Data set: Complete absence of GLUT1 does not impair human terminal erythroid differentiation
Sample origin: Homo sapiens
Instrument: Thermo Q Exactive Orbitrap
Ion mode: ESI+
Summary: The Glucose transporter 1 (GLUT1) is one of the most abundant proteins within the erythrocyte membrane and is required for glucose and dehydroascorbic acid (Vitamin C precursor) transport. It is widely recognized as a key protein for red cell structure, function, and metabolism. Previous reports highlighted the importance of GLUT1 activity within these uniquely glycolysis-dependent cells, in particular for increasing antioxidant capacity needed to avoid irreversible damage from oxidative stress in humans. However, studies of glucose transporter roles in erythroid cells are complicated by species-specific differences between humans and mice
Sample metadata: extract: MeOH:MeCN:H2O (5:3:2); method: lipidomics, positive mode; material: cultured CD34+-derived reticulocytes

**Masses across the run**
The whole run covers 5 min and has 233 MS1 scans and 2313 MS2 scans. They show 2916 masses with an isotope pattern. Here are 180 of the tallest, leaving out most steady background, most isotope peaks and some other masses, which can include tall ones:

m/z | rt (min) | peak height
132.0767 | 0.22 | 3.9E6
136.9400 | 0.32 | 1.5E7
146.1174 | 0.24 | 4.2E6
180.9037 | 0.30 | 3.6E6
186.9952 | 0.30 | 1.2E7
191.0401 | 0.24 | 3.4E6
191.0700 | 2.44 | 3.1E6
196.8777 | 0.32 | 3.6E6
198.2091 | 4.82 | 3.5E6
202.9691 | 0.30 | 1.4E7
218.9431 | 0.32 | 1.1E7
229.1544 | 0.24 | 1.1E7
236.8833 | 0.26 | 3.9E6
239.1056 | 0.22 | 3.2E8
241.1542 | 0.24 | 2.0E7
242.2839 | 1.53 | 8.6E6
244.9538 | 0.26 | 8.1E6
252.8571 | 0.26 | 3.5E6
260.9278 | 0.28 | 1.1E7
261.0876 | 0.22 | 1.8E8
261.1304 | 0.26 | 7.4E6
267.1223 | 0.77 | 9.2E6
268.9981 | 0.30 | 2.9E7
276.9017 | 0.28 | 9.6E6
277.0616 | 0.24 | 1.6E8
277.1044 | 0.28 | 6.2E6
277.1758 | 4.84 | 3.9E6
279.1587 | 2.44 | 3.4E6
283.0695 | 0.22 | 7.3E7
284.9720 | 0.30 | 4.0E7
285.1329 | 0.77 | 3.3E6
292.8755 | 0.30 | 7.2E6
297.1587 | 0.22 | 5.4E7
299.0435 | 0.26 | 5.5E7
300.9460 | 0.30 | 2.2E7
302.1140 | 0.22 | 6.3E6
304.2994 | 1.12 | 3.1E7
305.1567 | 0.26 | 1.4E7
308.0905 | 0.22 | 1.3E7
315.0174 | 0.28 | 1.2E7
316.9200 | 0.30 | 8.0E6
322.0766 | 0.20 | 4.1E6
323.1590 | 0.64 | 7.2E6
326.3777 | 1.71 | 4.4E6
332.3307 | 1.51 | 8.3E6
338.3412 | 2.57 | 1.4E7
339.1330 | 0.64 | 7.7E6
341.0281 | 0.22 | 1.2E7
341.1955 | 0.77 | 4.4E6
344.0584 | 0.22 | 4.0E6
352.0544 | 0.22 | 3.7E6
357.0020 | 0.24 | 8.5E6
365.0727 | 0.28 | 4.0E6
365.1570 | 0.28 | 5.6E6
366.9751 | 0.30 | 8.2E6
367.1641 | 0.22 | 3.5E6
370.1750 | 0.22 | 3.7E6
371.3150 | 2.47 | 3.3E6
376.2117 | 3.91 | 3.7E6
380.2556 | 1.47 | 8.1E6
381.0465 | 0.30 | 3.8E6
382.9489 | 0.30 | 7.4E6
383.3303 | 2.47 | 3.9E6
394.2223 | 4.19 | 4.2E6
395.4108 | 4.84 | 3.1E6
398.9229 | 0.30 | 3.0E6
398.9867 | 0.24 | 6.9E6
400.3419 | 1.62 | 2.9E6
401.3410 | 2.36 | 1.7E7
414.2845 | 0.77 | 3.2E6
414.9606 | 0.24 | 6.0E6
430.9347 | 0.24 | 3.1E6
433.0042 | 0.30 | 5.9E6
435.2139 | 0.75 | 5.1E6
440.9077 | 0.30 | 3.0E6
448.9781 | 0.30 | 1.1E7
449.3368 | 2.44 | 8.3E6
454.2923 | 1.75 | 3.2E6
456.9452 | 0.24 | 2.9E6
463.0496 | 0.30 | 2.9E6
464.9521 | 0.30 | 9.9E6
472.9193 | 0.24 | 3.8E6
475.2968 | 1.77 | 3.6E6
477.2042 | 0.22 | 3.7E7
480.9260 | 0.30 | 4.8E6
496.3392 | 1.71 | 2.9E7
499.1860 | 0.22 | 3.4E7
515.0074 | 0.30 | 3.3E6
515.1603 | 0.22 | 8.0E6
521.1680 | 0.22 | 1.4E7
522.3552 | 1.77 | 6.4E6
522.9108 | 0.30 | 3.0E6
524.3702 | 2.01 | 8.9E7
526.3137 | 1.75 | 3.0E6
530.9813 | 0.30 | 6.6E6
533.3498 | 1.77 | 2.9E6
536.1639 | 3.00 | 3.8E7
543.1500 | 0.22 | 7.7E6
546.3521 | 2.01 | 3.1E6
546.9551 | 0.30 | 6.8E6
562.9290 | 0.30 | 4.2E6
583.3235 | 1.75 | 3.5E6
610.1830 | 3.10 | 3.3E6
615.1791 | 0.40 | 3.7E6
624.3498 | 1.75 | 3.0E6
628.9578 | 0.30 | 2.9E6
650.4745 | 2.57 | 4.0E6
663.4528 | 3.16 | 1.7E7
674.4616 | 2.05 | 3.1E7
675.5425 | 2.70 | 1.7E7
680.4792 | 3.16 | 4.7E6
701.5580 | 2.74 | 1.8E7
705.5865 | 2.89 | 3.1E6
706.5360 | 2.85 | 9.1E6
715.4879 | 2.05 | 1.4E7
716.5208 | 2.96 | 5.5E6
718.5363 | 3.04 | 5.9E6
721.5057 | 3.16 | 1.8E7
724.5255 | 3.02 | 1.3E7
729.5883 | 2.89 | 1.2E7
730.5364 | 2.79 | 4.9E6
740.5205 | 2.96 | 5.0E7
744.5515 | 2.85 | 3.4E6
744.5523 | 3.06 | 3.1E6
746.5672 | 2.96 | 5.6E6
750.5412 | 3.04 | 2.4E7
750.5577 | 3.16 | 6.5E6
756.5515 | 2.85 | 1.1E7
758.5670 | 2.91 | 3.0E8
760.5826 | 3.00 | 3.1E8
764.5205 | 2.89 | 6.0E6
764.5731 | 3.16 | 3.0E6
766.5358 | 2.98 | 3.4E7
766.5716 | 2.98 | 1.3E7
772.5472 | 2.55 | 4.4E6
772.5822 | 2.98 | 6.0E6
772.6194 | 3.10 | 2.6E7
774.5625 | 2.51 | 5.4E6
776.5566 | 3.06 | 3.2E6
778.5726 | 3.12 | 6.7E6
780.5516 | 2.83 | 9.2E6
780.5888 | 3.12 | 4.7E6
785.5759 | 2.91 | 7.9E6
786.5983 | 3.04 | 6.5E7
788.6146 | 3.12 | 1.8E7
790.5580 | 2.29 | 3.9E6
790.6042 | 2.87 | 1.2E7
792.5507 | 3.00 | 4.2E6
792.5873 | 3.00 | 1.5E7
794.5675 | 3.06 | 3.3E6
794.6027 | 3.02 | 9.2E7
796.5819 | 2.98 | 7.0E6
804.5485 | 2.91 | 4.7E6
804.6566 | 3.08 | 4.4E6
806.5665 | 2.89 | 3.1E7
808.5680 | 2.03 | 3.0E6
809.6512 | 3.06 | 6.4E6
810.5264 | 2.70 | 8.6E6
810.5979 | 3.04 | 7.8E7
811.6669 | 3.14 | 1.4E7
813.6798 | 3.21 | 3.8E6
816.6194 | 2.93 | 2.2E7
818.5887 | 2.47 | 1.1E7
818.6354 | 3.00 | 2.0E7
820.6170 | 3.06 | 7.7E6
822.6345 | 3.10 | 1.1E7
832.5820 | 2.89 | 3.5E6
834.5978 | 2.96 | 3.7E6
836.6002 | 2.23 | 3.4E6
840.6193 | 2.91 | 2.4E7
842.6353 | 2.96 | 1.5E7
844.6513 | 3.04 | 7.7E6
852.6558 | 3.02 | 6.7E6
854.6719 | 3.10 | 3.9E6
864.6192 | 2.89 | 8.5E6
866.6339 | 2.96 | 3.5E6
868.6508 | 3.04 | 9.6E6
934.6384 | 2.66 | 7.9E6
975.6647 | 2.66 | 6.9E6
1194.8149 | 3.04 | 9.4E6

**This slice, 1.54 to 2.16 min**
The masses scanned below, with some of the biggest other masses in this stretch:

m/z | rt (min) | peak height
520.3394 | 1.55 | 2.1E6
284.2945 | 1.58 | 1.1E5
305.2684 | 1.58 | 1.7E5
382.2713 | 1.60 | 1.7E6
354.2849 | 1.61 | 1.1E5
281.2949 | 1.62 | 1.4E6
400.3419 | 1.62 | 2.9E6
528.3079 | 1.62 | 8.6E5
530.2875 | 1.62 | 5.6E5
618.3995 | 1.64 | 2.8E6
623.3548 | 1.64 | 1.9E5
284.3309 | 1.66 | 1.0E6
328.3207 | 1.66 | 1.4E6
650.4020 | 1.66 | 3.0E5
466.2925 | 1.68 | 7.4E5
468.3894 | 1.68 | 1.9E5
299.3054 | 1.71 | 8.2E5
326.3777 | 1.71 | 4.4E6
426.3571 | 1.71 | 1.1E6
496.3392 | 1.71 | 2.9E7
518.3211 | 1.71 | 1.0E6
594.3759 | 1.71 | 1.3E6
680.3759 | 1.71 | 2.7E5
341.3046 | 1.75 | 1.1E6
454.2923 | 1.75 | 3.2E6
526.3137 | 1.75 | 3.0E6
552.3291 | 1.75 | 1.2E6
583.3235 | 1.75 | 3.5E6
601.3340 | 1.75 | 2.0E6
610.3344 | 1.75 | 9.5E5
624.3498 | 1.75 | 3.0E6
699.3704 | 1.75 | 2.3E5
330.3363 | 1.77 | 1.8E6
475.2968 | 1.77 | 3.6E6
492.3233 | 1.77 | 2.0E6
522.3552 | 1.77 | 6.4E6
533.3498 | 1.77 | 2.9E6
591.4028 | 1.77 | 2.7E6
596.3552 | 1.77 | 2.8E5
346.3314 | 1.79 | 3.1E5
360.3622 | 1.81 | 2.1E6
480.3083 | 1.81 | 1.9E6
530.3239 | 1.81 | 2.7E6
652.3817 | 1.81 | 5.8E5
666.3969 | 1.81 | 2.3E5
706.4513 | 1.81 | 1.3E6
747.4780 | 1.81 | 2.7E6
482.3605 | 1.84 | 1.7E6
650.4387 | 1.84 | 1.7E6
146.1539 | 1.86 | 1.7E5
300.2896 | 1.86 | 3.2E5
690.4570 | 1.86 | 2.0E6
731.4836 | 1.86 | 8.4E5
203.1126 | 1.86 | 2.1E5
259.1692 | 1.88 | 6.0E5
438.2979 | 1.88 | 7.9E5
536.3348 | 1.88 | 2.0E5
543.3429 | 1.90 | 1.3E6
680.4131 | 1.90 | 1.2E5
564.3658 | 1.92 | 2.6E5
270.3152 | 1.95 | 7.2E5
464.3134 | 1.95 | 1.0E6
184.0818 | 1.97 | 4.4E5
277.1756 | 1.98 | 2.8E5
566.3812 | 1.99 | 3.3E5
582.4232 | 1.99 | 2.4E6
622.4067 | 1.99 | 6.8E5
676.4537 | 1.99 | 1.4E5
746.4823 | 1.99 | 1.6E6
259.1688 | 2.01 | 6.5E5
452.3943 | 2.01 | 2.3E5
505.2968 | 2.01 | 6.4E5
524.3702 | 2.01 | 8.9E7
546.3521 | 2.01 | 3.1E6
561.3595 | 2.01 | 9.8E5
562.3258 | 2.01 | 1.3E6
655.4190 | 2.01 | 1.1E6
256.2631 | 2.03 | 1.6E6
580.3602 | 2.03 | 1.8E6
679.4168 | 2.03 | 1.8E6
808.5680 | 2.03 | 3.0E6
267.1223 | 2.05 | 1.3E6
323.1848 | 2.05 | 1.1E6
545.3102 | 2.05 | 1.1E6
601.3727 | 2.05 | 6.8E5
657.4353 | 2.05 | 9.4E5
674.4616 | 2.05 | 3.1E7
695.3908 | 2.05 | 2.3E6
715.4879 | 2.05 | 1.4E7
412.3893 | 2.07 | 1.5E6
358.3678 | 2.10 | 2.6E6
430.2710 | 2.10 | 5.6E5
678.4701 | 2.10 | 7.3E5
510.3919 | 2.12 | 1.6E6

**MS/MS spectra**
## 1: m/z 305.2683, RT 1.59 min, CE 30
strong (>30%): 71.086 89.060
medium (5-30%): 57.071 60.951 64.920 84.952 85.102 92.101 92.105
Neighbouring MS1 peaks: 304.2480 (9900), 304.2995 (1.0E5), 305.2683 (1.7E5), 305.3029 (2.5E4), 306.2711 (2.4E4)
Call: Tentatively 2-[2-(2-undecoxyethoxy)ethoxy]ethanol, CCCCCCCCCCCOCCOCCOCCO or a related isomer (C17H36O4, [M+H]+). Likely class: Organooxygen compounds.
Annotated peaks: m/z 57.071 C4H9+; m/z 71.086 C5H11+; m/z 85.102 C6H13+

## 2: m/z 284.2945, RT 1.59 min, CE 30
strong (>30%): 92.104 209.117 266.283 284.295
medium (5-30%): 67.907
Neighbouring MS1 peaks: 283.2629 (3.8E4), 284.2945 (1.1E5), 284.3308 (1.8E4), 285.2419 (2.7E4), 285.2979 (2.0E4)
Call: Composition C18H38NO+; not identified further. May be an in-source fragment.

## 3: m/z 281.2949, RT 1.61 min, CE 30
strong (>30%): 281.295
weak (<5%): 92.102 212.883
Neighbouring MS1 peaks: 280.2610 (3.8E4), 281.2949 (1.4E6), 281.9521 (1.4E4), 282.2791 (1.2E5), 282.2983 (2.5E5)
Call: Composition C18H37N2+; not identified further. This ion alone may not settle the call.

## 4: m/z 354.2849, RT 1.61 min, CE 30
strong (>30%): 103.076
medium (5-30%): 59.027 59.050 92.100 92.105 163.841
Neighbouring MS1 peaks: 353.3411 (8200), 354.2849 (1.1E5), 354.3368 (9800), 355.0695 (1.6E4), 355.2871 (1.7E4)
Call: C17H40NO6+; most likely C17H36O6 as [M+NH4]+. No structure assigned. Likely class: Organooxygen compounds. A better scan would help confirm this.
Annotated peaks: m/z 59.050 C3H7O+; m/z 103.076 C5H11O2+
Possible structures for C17H36O6 [M+NH4]+ (probability): CCCCOCCOCCOCOCCOCCOCCCC 0.38; other 0.62

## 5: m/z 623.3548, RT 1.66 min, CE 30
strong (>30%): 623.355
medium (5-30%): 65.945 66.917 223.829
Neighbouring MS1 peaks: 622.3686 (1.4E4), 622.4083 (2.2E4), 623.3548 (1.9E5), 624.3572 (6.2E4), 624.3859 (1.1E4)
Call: Ion formula probably C35H52NaO8+. This ion alone may not settle the call.

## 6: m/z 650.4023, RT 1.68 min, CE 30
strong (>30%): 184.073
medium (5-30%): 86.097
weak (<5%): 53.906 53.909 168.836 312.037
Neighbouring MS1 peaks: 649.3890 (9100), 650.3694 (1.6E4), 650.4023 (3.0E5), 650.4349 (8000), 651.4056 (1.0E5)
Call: Likely the lipid PC 24:2;O2 (C32H61NO10P, [M]+).
Annotated peaks: m/z 86.097 C5H12N+; m/z 184.073 C5H15NO4P+

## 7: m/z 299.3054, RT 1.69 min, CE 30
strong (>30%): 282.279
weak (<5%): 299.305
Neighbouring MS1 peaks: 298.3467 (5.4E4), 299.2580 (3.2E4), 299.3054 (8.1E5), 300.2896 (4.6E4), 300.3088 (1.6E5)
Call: Composition C18H39N2O+; not identified further.
Annotated peaks: m/z 282.279 C18H36NO+ loss of NH3; m/z 299.305 precursor
Possible structures for C18H38N2O [M+H]+ (probability): N-(2-aminoethyl)hexadecanamide, CCCCCCCCCCCCCCCC(=O)NCCN 0.13; N-(4-aminobutyl)tetradecanamide, CCCCCCCCCCCCCC(=O)NCCCCN 0.03; other 0.84

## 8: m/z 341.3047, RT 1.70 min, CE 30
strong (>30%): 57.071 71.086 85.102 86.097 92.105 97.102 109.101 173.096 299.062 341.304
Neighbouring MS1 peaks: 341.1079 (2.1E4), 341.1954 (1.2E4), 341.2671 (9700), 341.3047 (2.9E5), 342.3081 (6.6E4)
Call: Not annotated.

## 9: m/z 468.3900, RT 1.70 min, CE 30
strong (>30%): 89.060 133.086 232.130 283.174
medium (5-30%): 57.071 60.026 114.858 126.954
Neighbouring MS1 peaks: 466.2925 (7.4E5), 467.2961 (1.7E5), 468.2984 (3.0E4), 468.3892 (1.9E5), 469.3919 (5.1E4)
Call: Tentatively Hexaethylene glycol monododecyl ether, CCCCCCCCCCCCOCCOCCOCCOCCOCCOCCO or a related isomer (C24H50O7, [M+NH4]+). Likely class: Organooxygen compounds. A better scan would help confirm this.

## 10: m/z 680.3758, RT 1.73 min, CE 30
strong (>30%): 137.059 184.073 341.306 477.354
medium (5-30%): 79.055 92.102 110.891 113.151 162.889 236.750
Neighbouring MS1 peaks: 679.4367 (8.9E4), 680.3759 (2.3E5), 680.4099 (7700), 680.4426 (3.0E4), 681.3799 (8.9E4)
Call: Candidate ion formulas, none certain: C37H55NNaO9+ 0.09.

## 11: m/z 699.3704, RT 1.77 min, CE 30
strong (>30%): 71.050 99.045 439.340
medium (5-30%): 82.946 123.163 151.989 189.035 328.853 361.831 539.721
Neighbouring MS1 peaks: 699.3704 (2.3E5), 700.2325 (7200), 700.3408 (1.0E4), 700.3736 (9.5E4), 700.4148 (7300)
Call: Candidate ion formulas, none certain: C37H56NaO11+ 0.12.

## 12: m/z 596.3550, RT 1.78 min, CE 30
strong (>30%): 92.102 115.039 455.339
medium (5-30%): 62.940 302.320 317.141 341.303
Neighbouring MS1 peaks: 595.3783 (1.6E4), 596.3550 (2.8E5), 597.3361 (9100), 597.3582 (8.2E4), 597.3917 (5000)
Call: Ion formula probably C28H55NO10P+. This ion alone may not settle the call.
Annotated peaks: m/z 115.039 C5H7O3+; m/z 455.339 C26H47O6+

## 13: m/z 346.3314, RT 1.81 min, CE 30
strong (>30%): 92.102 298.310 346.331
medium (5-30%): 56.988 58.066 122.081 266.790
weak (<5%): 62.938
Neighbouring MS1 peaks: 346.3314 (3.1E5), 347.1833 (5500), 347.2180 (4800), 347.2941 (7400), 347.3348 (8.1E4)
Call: Ion formula probably C20H44NO3+.

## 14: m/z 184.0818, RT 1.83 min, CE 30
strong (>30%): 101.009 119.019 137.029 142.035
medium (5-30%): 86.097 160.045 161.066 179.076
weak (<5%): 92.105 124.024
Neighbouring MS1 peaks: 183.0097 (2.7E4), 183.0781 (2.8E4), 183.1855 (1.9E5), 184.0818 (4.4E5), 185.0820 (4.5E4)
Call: Reads as magnesium adduct ion (MgC7H14NO3+).

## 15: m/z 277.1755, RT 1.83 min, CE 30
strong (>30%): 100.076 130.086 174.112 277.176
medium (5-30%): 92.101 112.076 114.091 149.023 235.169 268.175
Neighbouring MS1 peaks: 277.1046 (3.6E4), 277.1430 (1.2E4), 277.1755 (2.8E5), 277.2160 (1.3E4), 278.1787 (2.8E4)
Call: Ion formula probably C12H25N2O5+.
Annotated peaks: m/z 100.076 C5H10NO+; m/z 112.076 C6H10NO+; m/z 114.091 C6H12NO+; m/z 130.086 C6H12NO2+; m/z 149.023 C8H5O3+; m/z 174.112 C8H16NO3+; m/z 277.176 precursor

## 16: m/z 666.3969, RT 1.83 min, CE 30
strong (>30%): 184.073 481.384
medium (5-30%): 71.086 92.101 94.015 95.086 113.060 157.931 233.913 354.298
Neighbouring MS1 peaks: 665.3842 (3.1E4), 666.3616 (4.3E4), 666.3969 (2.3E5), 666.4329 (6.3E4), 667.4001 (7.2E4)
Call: No annotation.

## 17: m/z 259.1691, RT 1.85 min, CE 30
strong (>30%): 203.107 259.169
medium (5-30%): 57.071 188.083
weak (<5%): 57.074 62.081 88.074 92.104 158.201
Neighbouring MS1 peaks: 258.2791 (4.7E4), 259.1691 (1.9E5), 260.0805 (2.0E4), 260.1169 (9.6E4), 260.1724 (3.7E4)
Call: Composition C17H23O2+; not identified further.
Annotated peaks: m/z 57.071 C4H9+; m/z 188.083 C12H12O2+•; m/z 203.107 C13H15O2+ loss of C4H8; m/z 259.169 precursor

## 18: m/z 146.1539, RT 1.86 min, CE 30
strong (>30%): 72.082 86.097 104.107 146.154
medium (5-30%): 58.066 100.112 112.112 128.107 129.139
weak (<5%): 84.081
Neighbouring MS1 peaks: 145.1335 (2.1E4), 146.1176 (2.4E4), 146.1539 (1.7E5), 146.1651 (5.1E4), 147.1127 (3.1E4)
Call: C8H20NO+; most likely C8H19NO as [M+H]+. No structure assigned. Likely class: Organonitrogen compounds.
Annotated peaks: m/z 58.066 C3H8N+ loss of C5H12O; m/z 72.082 C4H10N+ loss of C4H10O; m/z 84.081 C5H10N+; m/z 86.097 C5H12N+ loss of C3H8O; m/z 100.112 C6H14N+ loss of C2H6O; m/z 104.107 C5H14NO+ loss of C3H6; m/z 112.112 C7H14N+; m/z 146.154 precursor

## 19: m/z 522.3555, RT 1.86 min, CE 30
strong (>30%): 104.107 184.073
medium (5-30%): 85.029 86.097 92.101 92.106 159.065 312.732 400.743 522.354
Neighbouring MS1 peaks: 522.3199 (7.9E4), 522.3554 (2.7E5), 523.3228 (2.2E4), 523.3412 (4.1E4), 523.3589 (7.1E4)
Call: LPC 18:1, C26H52NO7P, [M+H]+; lysophosphatidylcholine by its class-specific fragments.
Annotated peaks: m/z 85.029 C4H5O2+; m/z 86.097 C5H12N+; m/z 104.107 C5H14NO+; m/z 159.065 C7H11O4+; m/z 184.073 C5H15NO4P+; m/z 522.354 precursor

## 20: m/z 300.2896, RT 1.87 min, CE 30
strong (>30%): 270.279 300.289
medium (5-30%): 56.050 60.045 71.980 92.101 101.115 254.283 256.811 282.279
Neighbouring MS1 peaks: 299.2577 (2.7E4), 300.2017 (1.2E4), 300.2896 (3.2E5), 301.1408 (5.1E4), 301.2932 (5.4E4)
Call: Composition C18H38NO2+; not identified further.

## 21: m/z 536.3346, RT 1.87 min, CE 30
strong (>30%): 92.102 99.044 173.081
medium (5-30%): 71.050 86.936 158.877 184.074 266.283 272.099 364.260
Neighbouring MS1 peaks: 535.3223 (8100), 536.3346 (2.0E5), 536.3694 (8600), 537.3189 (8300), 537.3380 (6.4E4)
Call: Ion formula probably C26H51NO8P+. A better scan would help confirm this.
Annotated peaks: m/z 71.050 C4H7O+; m/z 99.044 C5H7O2+; m/z 173.081 C8H13O4+; m/z 184.074 C5H15NO4P+

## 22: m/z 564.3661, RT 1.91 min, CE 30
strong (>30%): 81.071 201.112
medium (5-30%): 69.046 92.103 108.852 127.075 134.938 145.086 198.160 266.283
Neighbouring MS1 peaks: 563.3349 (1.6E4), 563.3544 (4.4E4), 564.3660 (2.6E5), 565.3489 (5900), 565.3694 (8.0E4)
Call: Composition C28H55NO8P+; not identified further. Likely class: Glycerophospholipids.
Annotated peaks: m/z 81.071 C6H9+; m/z 127.075 C7H11O2+; m/z 145.086 C7H13O3+; m/z 201.112 C10H17O4+

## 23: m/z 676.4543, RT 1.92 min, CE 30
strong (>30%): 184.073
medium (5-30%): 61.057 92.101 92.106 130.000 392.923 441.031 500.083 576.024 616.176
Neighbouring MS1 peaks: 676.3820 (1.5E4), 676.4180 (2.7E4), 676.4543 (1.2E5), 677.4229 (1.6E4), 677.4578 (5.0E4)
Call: C35H67NO9P+; most likely C35H66NO9P as [M+H]+. No structure assigned. Much of the strong signal is not assigned to this ion.

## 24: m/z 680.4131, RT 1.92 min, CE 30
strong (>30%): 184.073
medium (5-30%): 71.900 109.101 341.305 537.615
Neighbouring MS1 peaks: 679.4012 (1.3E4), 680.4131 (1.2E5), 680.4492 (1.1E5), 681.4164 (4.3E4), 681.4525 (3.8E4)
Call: Candidate ion formulas, none certain: C33H63NO11P+ 0.55. Top candidate: [M+H]+ of C33H62NO11P. Under C33H63NO11P+: assigned product ions: 341.305 C21H41O3+, 184.073 C5H15NO4P+, 109.101 C8H13+.

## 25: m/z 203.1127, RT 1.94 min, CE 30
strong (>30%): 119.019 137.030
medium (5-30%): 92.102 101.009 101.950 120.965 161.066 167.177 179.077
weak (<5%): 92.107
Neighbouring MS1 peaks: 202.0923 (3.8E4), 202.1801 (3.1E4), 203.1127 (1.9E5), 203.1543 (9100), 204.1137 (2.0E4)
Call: Reads as magnesium adduct ion (MgC8H19O4+).

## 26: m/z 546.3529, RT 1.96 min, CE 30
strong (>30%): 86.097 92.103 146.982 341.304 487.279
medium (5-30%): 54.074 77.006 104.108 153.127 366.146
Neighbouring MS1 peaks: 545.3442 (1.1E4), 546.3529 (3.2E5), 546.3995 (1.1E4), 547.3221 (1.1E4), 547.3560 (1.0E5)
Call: A weak lead: PC O-18:0, C26H54NO7P, [M+Na]+.
Annotated peaks: m/z 86.097 C5H12N+; m/z 104.108 C5H14NO+; m/z 146.982 C2H5NaO4P+; m/z 487.279 C23H45NaO7P+ loss of C3H9N

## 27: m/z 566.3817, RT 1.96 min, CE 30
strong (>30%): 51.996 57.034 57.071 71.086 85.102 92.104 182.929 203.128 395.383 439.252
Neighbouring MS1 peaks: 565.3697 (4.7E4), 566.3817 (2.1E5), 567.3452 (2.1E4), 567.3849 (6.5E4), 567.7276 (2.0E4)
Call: Ion formula probably C28H57NO8P+.
Annotated peaks: m/z 57.034 C3H5O+; m/z 57.071 C4H9+; m/z 71.086 C5H11+; m/z 85.102 C6H13+; m/z 203.128 C10H19O4+

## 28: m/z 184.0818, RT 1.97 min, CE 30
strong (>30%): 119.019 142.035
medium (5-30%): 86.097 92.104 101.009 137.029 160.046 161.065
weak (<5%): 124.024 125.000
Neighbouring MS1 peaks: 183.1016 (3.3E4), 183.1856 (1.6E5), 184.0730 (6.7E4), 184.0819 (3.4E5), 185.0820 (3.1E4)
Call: Ion formula probably C5H14NO6+. May be an in-source fragment. Much of the strong signal is not assigned to this ion.

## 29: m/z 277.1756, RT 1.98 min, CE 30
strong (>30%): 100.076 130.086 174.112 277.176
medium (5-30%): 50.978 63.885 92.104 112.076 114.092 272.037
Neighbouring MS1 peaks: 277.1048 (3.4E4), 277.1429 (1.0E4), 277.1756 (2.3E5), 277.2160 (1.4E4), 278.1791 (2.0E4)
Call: Ion formula probably C12H25N2O5+.
Annotated peaks: m/z 100.076 C5H10NO+; m/z 112.076 C6H10NO+; m/z 114.092 C6H12NO+; m/z 130.086 C6H12NO2+; m/z 174.112 C8H16NO3+; m/z 277.176 precursor

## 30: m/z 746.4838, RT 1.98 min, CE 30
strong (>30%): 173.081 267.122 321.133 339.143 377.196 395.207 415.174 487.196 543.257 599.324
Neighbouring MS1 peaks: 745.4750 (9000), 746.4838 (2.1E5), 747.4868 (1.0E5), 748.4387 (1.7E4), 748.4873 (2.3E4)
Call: C42H68NO10+; most likely C42H64O10 as [M+NH4]+. No structure assigned. Likely class: Benzene and substituted derivatives.
Annotated peaks: m/z 173.081 C8H13O4+; m/z 267.122 C14H19O5+; m/z 321.133 C17H21O6+; m/z 377.196 C21H29O6+; m/z 395.207 C21H31O7+
Possible structures for C42H64O10 [M+NH4]+ (probability): CC(C)(C)c1cc(CCC(=O)OCC(CO)(COC(=O)CCO)COC(=O)CCc2cc(C(C)(C)C)c(O)c(C(C)(C)C)c2)cc(C(C)(C)C)c1O (in silico) 0.06; CC(C)(C)c1cc(CCC(=O)OCC(CO)(COCCC(=O)O)COC(=O)CCc2cc(C(C)(C)C)c(O)c(C(C)(C)C)c2)cc(C(C)(C)C)c1O (in silico) 0.06; other 0.88

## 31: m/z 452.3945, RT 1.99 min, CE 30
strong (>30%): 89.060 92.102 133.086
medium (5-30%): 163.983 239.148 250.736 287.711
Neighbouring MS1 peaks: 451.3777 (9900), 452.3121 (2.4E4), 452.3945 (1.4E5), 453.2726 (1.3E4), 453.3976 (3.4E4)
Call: C24H54NO6+; most likely C24H50O6 as [M+NH4]+. No structure assigned. Likely class: Organooxygen compounds. A better scan would help confirm this.
Possible structures for C24H50O6 [M+NH4]+ (probability): CCCCCCCCCCCCCCOCCOCCOCCOCCOCCO 0.28; CCCCCCCCCCCCC(C)OCCOCCOCCOCCOCCO (in silico) 0.06; other 0.66

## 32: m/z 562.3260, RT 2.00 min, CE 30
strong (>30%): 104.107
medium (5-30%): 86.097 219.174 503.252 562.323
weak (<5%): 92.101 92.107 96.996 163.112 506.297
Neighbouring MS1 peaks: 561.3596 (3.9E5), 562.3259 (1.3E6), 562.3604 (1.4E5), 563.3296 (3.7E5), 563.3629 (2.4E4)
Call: Appears at about the same time as scan 26, and the two masses fit one molecule, C26H54NO7P, as [M+Na]+ there and [M+K]+ here. Likely the lipid LPC 18:0 (C26H54NO7P, [M+K]+).
Annotated peaks: m/z 86.097 C5H12N+; m/z 104.107 C5H14NO+; m/z 163.112 C11H15O+; m/z 219.174 C15H23O+; m/z 562.323 precursor

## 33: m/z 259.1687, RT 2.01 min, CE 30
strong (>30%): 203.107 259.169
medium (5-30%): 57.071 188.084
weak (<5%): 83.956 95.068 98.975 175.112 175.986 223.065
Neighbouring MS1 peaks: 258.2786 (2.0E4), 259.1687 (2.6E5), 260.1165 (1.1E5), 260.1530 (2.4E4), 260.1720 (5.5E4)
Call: Composition C17H23O2+; not identified further. May be an in-source fragment.
Annotated peaks: m/z 57.071 C4H9+; m/z 175.112 C12H15O+ loss of C5H8O; m/z 188.084 C12H12O2+•; m/z 203.107 C13H15O2+ loss of C4H8; m/z 259.169 precursor

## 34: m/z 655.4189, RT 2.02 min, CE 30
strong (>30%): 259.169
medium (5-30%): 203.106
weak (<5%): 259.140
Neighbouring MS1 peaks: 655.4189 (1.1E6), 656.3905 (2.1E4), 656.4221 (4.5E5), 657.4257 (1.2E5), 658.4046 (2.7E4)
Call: Candidate ion formulas, none certain: C33H60N4O7P+ 0.24.

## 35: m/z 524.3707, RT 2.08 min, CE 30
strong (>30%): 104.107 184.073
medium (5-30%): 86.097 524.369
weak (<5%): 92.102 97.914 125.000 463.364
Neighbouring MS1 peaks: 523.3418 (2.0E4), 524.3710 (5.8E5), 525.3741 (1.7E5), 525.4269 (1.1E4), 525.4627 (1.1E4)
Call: Elutes with scan 32, and the two masses fit one molecule, C26H54NO7P, as [M+K]+ there and [M+H]+ here. Level 3: LPC 18:0 | C26H54NO7P | [M+H]+.
Annotated peaks: m/z 86.097 C5H12N+; m/z 104.107 C5H14NO+; m/z 125.000 C2H6O4P+; m/z 184.073 C5H15NO4P+; m/z 524.369 precursor

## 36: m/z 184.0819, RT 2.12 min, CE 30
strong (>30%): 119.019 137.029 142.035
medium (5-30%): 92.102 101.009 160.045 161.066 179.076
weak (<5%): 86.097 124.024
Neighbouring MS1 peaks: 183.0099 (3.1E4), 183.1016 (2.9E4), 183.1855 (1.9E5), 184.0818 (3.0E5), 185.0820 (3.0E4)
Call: Reads as magnesium adduct ion (MgC7H14NO3+).

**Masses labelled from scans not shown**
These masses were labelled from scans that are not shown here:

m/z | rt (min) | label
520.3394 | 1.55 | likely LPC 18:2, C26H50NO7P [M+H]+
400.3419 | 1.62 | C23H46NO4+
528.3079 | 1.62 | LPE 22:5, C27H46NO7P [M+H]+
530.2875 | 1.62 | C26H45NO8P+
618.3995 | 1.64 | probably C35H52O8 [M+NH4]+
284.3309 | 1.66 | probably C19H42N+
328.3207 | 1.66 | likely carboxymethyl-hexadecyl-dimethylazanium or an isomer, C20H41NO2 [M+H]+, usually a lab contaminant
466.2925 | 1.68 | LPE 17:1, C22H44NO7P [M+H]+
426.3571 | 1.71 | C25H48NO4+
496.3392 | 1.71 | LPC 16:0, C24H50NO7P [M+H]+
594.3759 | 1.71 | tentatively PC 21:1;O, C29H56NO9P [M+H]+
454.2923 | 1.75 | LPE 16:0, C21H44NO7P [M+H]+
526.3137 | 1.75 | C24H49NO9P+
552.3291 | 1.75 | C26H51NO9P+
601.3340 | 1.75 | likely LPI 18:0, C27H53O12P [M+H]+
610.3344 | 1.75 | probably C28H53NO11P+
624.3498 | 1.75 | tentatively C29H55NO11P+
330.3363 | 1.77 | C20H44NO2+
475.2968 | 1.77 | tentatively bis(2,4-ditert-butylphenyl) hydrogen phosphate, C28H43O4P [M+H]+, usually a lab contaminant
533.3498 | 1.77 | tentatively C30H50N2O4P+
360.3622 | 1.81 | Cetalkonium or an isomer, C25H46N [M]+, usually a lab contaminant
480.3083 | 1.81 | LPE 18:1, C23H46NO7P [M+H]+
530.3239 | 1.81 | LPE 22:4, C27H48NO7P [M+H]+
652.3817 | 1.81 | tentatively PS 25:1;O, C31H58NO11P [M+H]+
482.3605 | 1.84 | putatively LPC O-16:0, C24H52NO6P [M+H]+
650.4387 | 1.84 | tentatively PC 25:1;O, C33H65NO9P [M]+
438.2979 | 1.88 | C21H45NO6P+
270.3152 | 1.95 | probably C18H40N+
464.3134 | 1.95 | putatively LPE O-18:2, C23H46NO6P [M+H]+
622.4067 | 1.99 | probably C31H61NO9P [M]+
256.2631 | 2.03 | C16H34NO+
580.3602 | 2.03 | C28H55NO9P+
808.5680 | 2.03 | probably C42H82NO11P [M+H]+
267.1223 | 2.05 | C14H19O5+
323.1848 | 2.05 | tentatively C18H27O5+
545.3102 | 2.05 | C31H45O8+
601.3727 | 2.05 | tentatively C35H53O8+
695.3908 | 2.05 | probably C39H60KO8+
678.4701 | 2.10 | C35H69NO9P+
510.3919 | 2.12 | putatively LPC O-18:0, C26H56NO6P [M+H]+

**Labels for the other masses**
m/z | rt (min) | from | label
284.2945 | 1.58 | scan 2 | probably C18H38NO+
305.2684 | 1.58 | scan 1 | tentatively 2-[2-(2-undecoxyethoxy)ethoxy]ethanol or an isomer, C17H36O4 [M+H]+, usually a lab contaminant
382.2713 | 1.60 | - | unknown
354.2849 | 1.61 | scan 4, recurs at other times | probably C17H36O6 [M+NH4]+ (perhaps background, or a peak's tail)
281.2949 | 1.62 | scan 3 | probably C18H37N2+
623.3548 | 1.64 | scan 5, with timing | probably [M+Na]+ of the molecule that gives 618.3995 (C35H52O8)
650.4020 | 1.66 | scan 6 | likely PC 24:2;O2, C32H61NO10P [M]+
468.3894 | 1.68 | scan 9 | tentatively Hexaethylene glycol monododecyl ether or an isomer, C24H50O7 [M+NH4]+, usually a lab contaminant
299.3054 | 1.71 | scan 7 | C18H39N2O+
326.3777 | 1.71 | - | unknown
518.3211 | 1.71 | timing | probably [M+Na]+ of the molecule that gives 496.3392 (LPC 16:0)
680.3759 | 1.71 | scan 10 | unknown
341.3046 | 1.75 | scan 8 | unknown
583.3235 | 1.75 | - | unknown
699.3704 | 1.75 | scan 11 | unknown
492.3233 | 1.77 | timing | probably [M+NH4]+ of the molecule that gives 475.2968 (C28H43O4P), usually a lab contaminant
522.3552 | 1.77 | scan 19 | LPC 18:1, C26H52NO7P [M+H]+
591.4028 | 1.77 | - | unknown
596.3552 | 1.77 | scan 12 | tentatively C28H55NO10P+
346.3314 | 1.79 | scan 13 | tentatively C20H44NO3+
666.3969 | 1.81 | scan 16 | unknown
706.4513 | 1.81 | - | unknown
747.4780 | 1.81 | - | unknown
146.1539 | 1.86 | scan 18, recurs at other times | probably C8H19NO [M+H]+ (perhaps background, or a peak's tail)
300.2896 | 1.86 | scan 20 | probably C18H38NO2+
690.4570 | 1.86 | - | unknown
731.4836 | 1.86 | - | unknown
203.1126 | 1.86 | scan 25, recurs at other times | probably a magnesium adduct ion (perhaps background, or a peak's tail)
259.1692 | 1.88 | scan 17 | C17H23O2+
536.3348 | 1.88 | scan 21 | tentatively C26H51NO8P+
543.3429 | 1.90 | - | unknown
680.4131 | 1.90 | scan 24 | unknown
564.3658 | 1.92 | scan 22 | C28H55NO8P+
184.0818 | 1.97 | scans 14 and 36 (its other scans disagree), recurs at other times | probably a magnesium adduct ion (perhaps background, or a peak's tail)
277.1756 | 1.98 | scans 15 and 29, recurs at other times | tentatively C12H25N2O5+ (perhaps background, or a peak's tail)
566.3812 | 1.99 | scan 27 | tentatively C28H57NO8P+
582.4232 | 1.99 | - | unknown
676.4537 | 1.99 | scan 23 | probably C35H66NO9P [M+H]+ (the spectrum may be mixed)
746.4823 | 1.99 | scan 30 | probably C42H64O10 [M+NH4]+
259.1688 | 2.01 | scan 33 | C17H23O2+
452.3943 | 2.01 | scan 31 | probably C24H50O6 [M+NH4]+
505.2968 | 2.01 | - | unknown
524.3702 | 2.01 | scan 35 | LPC 18:0, C26H54NO7P [M+H]+
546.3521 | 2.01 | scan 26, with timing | probably [M+Na]+ of the molecule that gives 524.3702 (LPC 18:0)
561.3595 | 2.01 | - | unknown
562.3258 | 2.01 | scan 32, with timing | probably [M+K]+ of the molecule that gives 524.3702 (LPC 18:0)
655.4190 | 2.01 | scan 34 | unknown
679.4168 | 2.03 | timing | probably [M+Na]+ of the molecule that gives 695.3908 (C39H60O8)
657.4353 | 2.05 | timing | probably [M+H]+ of the molecule that gives 695.3908 (C39H60O8)
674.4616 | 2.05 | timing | probably [M+NH4]+ of the molecule that gives 695.3908 (C39H60O8)
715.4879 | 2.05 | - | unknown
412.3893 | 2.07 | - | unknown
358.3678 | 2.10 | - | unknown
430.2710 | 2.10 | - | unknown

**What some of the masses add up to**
- At 1.64 min, 2 masses probably come from one molecule, C35H52O8: 618.3995 [M+NH4]+ and 623.3548 [M+Na]+.
- At 1.71 min, 2 masses probably come from one molecule, LPC 16:0 (C24H50NO7P): 496.3392 [M+H]+ and 518.3211 [M+Na]+.
- At 1.77 min, 2 masses probably come from one molecule, tentatively bis(2,4-ditert-butylphenyl) hydrogen phosphate (C28H43O4P), usually a lab contaminant: 475.2968 [M+H]+ and 492.3233 [M+NH4]+.
- At 2.01 min, 3 masses probably come from one molecule, LPC 18:0 (C26H54NO7P): 524.3702 [M+H]+, 546.3521 [M+Na]+ and 562.3258 [M+K]+.
- At 2.05 min, 4 masses probably come from one molecule, C39H60O8: 695.3908 [M+K]+, 657.4353 [M+H]+, 679.4168 [M+Na]+ and 674.4616 [M+NH4]+.